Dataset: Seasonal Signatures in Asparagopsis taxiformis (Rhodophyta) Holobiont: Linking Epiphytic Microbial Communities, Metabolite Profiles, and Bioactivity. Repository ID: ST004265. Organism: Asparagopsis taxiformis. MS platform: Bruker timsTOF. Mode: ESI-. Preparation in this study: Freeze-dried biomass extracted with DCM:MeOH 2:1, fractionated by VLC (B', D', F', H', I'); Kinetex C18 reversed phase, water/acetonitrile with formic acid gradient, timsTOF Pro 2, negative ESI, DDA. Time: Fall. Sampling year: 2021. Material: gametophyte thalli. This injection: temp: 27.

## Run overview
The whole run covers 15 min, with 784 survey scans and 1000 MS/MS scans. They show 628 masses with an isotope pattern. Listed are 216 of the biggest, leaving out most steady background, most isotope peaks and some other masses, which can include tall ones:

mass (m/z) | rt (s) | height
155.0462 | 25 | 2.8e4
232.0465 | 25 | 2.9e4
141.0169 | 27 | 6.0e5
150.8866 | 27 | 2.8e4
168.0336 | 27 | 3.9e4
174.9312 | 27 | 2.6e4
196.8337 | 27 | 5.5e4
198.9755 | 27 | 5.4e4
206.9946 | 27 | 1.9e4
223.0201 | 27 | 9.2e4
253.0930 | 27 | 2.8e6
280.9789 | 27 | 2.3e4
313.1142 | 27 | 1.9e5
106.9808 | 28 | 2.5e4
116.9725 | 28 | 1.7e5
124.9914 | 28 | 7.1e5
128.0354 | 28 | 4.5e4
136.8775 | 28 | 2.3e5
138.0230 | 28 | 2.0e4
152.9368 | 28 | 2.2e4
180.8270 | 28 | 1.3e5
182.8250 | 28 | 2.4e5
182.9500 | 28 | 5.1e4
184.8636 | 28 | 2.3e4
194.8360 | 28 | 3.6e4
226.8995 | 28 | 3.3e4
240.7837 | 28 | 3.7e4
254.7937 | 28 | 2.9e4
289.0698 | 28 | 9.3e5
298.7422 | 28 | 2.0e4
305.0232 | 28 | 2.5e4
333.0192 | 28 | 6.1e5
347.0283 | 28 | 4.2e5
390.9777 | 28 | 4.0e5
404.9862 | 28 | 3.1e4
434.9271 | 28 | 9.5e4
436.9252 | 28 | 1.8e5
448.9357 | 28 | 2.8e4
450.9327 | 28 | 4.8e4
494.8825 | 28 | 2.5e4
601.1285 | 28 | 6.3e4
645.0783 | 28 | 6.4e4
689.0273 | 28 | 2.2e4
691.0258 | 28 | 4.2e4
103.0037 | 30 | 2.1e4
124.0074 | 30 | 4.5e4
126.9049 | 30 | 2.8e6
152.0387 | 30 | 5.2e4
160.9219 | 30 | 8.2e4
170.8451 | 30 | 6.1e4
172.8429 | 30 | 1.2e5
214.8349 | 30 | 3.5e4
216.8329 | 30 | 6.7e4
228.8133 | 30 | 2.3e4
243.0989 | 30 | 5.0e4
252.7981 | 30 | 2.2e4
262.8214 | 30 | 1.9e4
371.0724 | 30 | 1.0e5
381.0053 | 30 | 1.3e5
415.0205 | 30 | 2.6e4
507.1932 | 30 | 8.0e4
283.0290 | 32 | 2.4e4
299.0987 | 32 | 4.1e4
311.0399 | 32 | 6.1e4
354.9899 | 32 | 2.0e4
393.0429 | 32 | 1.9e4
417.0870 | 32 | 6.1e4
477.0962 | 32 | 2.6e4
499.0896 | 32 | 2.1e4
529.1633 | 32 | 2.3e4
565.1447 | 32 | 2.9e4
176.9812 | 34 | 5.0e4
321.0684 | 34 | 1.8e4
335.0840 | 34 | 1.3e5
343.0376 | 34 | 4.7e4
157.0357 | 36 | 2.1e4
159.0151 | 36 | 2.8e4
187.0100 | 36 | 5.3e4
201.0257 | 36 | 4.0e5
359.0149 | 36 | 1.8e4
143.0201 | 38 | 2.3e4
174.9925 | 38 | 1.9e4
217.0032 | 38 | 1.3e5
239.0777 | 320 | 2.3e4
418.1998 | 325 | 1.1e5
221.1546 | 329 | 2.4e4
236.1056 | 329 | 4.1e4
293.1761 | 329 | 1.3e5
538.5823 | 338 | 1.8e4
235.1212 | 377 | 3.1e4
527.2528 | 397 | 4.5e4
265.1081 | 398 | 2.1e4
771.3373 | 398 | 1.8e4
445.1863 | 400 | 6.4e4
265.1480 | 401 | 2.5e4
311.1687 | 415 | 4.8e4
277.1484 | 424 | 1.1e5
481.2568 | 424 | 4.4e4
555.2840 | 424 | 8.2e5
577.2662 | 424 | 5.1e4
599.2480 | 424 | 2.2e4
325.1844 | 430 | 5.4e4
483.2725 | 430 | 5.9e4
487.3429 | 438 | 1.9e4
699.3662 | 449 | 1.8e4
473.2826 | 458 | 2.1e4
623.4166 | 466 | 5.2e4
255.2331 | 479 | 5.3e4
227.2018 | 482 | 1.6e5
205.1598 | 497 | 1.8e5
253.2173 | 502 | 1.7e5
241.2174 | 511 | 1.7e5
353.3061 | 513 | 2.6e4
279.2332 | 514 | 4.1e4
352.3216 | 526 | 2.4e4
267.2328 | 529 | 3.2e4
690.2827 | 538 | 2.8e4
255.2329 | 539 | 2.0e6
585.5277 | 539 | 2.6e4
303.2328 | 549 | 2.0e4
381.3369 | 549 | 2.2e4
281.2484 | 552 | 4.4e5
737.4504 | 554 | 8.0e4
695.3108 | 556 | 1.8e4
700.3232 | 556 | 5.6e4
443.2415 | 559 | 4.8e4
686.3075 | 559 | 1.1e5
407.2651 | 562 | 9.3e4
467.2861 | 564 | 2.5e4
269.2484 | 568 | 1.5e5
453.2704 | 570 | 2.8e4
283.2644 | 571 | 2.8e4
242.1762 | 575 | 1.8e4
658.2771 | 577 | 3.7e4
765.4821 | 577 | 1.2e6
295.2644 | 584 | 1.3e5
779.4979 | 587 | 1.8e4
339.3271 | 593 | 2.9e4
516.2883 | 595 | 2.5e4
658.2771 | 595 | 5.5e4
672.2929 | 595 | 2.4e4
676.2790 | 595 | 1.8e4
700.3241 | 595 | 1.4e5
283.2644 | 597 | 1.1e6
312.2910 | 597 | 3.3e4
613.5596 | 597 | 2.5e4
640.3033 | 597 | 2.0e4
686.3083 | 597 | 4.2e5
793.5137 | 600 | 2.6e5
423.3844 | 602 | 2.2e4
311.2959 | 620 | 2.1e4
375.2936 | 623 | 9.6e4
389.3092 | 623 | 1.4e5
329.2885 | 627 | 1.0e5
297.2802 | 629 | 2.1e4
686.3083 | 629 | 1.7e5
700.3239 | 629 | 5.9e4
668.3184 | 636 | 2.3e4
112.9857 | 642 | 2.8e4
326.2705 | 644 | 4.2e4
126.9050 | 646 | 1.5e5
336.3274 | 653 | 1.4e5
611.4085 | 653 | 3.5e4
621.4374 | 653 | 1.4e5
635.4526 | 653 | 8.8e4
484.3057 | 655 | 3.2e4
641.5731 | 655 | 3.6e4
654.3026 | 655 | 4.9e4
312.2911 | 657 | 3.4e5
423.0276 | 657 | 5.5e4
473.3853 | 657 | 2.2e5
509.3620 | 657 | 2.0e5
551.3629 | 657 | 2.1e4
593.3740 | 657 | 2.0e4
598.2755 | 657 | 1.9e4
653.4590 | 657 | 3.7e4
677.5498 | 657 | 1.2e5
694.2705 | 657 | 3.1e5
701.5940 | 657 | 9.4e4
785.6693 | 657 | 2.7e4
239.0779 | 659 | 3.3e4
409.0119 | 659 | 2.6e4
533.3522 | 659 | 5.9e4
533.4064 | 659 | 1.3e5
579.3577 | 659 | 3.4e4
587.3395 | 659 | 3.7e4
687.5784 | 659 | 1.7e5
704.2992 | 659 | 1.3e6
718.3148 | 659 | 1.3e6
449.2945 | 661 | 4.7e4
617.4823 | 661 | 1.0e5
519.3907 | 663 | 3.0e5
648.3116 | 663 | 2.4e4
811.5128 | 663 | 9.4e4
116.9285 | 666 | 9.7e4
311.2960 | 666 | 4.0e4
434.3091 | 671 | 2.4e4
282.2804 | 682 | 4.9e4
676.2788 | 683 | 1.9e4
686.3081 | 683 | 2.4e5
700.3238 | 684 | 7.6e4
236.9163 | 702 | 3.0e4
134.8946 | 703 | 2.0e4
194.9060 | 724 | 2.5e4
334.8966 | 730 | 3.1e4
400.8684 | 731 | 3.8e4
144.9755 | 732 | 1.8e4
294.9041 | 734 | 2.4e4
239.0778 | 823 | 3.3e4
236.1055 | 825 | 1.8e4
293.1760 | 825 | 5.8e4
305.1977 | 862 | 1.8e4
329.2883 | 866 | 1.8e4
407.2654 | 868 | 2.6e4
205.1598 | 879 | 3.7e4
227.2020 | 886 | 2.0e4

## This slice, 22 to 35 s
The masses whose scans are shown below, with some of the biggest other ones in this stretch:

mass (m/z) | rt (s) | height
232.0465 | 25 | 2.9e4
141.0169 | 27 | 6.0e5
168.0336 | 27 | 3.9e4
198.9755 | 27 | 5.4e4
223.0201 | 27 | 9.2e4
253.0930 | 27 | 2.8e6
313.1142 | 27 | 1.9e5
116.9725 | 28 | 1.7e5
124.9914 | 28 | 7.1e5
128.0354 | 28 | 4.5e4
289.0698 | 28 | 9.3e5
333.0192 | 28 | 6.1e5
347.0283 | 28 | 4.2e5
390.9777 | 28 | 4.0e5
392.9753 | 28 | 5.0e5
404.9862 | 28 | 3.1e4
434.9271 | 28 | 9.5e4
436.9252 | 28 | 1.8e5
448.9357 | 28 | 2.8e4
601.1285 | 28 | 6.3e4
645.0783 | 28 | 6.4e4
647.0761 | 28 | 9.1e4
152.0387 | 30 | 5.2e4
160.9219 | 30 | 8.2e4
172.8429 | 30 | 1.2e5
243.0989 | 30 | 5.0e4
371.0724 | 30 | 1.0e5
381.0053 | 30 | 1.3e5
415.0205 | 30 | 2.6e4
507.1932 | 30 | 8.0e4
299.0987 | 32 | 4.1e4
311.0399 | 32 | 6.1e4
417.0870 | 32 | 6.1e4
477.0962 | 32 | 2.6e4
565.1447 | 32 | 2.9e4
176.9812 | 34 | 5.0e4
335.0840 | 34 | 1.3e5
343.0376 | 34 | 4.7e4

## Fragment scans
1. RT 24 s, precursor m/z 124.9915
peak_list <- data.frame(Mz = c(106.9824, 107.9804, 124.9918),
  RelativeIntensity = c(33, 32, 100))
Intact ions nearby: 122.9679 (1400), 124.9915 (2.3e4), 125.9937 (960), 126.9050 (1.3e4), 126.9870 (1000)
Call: The ion is C2H5O4S-. This scan alone may not settle the call.

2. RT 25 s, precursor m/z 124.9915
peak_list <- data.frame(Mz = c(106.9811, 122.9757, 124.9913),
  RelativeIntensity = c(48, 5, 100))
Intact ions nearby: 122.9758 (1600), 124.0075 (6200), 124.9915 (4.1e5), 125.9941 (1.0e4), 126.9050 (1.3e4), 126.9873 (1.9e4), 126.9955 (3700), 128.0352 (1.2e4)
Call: C2H5O4S-; most likely C2H6O4S as [M-H]-. No structure assigned.
Peaks: 106.9811 = C2H3O3S- loss of H2O; 124.9913 = C2H5O4S- (precursor)
Candidates for C2H6O4S [M-H]-, with the chance of each: Isethionic acid, O=S(=O)(O)CCO 50%; 1-hydroxyethane-1-sulfonic acid, CC(O)S(=O)(=O)O 5%; other 45%

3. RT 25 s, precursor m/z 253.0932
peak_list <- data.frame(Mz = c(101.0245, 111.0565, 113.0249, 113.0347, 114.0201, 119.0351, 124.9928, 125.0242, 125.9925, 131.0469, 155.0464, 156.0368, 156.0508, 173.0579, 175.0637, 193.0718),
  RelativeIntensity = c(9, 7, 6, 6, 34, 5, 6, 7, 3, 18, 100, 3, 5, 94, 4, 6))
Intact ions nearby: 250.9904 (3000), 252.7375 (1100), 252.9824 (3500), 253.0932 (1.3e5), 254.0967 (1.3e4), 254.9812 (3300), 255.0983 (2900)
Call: The ion is C9H17O8-. This scan alone may not settle the call. Some main peaks are unassigned, so the spectrum may be mixed.

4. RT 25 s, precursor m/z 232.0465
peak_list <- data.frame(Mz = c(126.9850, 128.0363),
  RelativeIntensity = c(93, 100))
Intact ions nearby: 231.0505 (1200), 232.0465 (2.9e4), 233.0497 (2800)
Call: Tentative composition C8H10NO7-. This scan alone may not settle the call.
Peaks: 128.0363 = C5H6NO3-
Candidates for C8H11NO7 [M-H]-, with the chance of each: 2-methoxycarbonyloxazinane-3,6-dicarboxylic acid, COC(=O)N1OC(C(=O)O)CCC1C(=O)O 9%; 2-[(2-carboxyacetyl)amino]pentanedioic acid, O=C(O)CCC(NC(=O)CC(=O)O)C(=O)O 3%; other 88%

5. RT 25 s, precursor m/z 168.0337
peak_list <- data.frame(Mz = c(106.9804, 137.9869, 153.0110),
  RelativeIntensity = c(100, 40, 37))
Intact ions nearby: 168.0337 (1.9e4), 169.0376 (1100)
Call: C4H10NO4S-; most likely C4H11NO4S as [M-H]-. No structure assigned.
Peaks: 106.9804 = C2H3O3S- loss of C2H7NO; 137.9869 = C2H4NO4S- loss of C2H6

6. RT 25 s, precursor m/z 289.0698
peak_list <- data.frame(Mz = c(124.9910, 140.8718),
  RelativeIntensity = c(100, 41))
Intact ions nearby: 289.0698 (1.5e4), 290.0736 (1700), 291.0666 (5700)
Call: Elutes with scan 3, and the two masses fit one molecule, C9H18O8, as [M-H]- there and [M+Cl]- here. The ion is then C9H18ClO8-.

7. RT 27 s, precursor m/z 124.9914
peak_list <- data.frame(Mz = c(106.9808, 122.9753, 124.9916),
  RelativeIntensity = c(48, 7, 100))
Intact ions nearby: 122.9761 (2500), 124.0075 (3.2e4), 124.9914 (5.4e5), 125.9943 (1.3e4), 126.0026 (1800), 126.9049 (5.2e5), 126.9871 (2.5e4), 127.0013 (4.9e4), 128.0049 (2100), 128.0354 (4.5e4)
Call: C2H5O4S-; most likely C2H6O4S as [M-H]-. No structure assigned.
Peaks: 106.9808 = C2H3O3S- loss of H2O; 124.9916 = C2H5O4S- (precursor)
Candidates for C2H6O4S [M-H]-, with the chance of each: Isethionic acid, O=S(=O)(O)CCO 50%; 1-hydroxyethane-1-sulfonic acid, CC(O)S(=O)(=O)O 5%; other 45%

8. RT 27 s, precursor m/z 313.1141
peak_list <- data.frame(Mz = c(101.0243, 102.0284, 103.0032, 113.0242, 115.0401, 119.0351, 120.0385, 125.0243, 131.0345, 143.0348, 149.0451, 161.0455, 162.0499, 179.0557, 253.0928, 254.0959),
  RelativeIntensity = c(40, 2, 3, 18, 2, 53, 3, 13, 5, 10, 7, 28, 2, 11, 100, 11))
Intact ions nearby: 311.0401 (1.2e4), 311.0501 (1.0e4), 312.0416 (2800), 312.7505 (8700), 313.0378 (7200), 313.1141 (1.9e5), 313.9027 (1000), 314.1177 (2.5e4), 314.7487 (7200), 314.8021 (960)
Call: C11H21O10-; most likely C9H18O8 as [M+CH3COO]-. No structure assigned.
Peaks: 101.0243 = C4H5O3-; 113.0242 = C5H5O3-; 119.0351 = C4H7O4-; 125.0243 = C6H5O3-; 131.0345 = C5H7O4-; 143.0348 = C6H7O4-; 149.0451 = C5H9O5-; 161.0455 = C6H9O5-; 179.0557 = C6H11O6-; 253.0928 = C9H17O8- loss of C2H4O2
Candidates for C9H18O8 [M+CH3COO]-, with the chance of each: 3-(2,3-dihydroxypropoxy)-6-(hydroxymethyl)oxane-2,4,5-triol, OCC(O)COC1C(O)OC(CO)C(O)C1O 19%; OCC(O)COC1OC(CO)C(O)C(O)C1O 12%; 2-(alpha-galactosyl)glycerol, OCC(CO)OC1OC(CO)C(O)C(O)C1O 9%; 6-(2,3-dihydroxypropoxymethyl)oxane-2,3,4,5-tetrol, OCC(O)COCC1OC(O)C(O)C(O)C1O 3%; other 57%

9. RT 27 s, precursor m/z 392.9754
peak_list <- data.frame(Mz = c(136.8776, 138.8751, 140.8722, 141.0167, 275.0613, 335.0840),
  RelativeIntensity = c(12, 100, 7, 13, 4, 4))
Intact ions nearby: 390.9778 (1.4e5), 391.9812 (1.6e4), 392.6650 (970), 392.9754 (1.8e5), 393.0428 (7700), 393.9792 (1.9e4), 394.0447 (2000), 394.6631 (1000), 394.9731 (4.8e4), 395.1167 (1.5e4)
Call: Likely inorganic or metal-containing ion.

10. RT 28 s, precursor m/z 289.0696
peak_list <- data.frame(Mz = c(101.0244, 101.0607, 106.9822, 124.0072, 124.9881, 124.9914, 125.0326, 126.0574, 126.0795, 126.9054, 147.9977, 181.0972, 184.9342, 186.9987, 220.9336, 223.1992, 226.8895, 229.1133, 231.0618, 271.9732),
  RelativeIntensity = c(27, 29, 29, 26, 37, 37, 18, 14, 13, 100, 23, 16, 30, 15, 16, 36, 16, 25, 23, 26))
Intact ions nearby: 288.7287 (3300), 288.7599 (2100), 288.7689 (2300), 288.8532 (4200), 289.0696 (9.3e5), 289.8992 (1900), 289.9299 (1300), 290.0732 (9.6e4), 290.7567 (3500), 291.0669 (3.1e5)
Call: Appears at about the same time as scan 8, and the two masses fit one molecule, C9H18O8, as [M+CH3COO]- there and [M+Cl]- here. That would make the ion C9H18ClO8-.

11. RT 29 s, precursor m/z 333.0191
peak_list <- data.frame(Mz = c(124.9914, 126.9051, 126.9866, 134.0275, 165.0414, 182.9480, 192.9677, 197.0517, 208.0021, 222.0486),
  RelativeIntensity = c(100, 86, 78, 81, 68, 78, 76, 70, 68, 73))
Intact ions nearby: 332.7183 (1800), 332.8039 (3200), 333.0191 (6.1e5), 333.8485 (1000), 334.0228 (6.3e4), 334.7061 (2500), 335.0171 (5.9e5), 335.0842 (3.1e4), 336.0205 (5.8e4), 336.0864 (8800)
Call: Tentative composition C9H18BrO8-. This scan alone may not settle the call. Some main peaks are unassigned, so the spectrum may be mixed.

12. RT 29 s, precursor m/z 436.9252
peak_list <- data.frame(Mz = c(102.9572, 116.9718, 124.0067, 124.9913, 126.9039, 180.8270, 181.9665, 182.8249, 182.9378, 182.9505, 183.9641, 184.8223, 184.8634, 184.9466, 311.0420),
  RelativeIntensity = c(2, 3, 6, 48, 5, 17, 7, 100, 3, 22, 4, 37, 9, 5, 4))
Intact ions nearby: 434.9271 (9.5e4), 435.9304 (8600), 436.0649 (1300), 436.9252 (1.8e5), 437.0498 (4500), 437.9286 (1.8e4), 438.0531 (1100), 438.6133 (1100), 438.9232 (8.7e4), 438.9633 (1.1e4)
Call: Likely inorganic or metal-containing ion.

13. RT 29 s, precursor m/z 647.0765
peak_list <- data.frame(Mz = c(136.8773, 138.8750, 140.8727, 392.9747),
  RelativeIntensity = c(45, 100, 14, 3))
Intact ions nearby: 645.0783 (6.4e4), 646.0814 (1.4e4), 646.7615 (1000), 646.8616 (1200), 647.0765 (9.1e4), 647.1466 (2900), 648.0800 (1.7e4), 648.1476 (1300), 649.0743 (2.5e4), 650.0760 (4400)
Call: Likely inorganic or metal-containing ion.

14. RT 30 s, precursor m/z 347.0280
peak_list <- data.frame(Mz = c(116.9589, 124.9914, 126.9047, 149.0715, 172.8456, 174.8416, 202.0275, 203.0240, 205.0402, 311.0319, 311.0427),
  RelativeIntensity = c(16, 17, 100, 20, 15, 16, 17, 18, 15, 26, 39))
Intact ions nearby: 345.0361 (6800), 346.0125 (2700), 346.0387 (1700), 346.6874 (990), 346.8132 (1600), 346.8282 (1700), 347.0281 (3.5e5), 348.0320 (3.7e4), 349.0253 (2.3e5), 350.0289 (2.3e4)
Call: Likely inorganic or metal-containing ion. This scan alone may not settle the call.

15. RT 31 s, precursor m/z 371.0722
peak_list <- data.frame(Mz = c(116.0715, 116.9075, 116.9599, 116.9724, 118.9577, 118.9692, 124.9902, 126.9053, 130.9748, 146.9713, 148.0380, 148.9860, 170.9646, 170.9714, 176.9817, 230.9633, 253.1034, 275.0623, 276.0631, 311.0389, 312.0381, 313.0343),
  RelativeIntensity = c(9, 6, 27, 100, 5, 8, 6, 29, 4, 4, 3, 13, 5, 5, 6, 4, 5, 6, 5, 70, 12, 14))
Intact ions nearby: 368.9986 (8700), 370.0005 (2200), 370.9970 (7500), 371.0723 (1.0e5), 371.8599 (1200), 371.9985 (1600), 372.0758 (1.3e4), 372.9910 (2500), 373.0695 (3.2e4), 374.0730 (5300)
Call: Likely inorganic or metal-containing ion.

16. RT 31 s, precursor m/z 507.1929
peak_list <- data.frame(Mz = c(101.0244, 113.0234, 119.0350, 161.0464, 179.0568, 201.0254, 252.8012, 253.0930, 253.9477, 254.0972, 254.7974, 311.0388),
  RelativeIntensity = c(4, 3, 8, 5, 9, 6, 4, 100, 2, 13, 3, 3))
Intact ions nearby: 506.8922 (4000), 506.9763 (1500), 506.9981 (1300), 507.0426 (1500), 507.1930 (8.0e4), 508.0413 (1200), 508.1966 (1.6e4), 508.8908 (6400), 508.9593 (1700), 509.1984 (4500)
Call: Appears at about the same time as scan 8, and the two masses fit one molecule, C9H18O8, as [M+CH3COO]- there and [2M-H]- here. The ion is then C18H35O16-.
Peaks: 119.0350 = C4H7O4-; 161.0464 = C6H9O5-; 179.0568 = C6H11O6-; 253.0930 = C9H17O8-

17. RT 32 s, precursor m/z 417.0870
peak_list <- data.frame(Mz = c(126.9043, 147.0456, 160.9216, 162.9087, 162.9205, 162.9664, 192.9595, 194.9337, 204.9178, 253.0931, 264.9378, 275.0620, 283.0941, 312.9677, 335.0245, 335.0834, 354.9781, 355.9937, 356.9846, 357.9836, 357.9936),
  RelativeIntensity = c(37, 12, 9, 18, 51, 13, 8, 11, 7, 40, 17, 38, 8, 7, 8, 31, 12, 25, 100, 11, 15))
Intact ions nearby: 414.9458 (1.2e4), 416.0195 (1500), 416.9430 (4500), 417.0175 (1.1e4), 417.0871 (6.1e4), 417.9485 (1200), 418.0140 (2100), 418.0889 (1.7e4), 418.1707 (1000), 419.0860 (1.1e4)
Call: Likely inorganic or metal-containing ion.

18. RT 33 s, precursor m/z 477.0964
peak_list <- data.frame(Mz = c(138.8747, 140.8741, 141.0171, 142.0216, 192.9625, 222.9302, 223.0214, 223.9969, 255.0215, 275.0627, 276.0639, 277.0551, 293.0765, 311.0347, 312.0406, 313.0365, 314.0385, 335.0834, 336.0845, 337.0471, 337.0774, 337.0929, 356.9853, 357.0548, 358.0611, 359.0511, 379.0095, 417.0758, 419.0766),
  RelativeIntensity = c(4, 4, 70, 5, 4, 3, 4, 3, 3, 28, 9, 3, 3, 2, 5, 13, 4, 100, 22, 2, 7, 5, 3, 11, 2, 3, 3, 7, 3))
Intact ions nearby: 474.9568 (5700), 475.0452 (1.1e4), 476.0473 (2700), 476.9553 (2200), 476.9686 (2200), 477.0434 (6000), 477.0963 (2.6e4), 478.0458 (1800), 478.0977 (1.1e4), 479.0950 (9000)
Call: Formula: undetermined. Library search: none.

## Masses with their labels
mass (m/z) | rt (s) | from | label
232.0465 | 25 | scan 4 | tentatively C8H10NO7-
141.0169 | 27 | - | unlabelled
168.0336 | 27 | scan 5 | probably C4H11NO4S [M-H]-
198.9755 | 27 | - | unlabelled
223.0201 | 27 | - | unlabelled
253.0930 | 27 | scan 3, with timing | probably [M-H]- of the molecule that gives 313.1142 (C9H18O8)
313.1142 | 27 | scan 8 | probably C9H18O8 [M+CH3COO]-
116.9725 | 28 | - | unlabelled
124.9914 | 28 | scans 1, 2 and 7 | probably C2H6O4S [M-H]-
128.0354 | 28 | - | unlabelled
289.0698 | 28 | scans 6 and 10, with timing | probably [M+Cl]- of the molecule that gives 313.1142 (C9H18O8)
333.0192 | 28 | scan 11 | tentatively C9H18BrO8- (the spectrum may be mixed)
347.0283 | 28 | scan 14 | probably an inorganic or metal-containing ion
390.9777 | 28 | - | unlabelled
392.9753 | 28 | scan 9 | probably an inorganic or metal-containing ion
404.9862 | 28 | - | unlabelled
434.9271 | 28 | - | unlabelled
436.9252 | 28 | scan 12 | probably an inorganic or metal-containing ion
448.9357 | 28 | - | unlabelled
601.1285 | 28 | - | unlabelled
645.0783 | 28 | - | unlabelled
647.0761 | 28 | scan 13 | probably an inorganic or metal-containing ion
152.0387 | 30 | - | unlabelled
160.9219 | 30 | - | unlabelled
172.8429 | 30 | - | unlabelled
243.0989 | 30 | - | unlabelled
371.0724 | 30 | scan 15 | probably an inorganic or metal-containing ion
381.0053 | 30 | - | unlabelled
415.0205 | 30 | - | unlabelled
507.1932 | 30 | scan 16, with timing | probably [2M-H]- of the molecule that gives 313.1142 (C9H18O8)
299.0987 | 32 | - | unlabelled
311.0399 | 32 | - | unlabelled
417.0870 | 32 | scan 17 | probably an inorganic or metal-containing ion
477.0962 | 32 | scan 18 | unlabelled
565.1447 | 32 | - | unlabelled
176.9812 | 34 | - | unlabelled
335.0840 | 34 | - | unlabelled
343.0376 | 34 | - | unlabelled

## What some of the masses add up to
- At 27 s, 4 masses probably come from one molecule, C9H18O8: 313.1142 [M+CH3COO]-, 253.0930 [M-H]-, 289.0698 [M+Cl]- and 507.1932 [2M-H]-.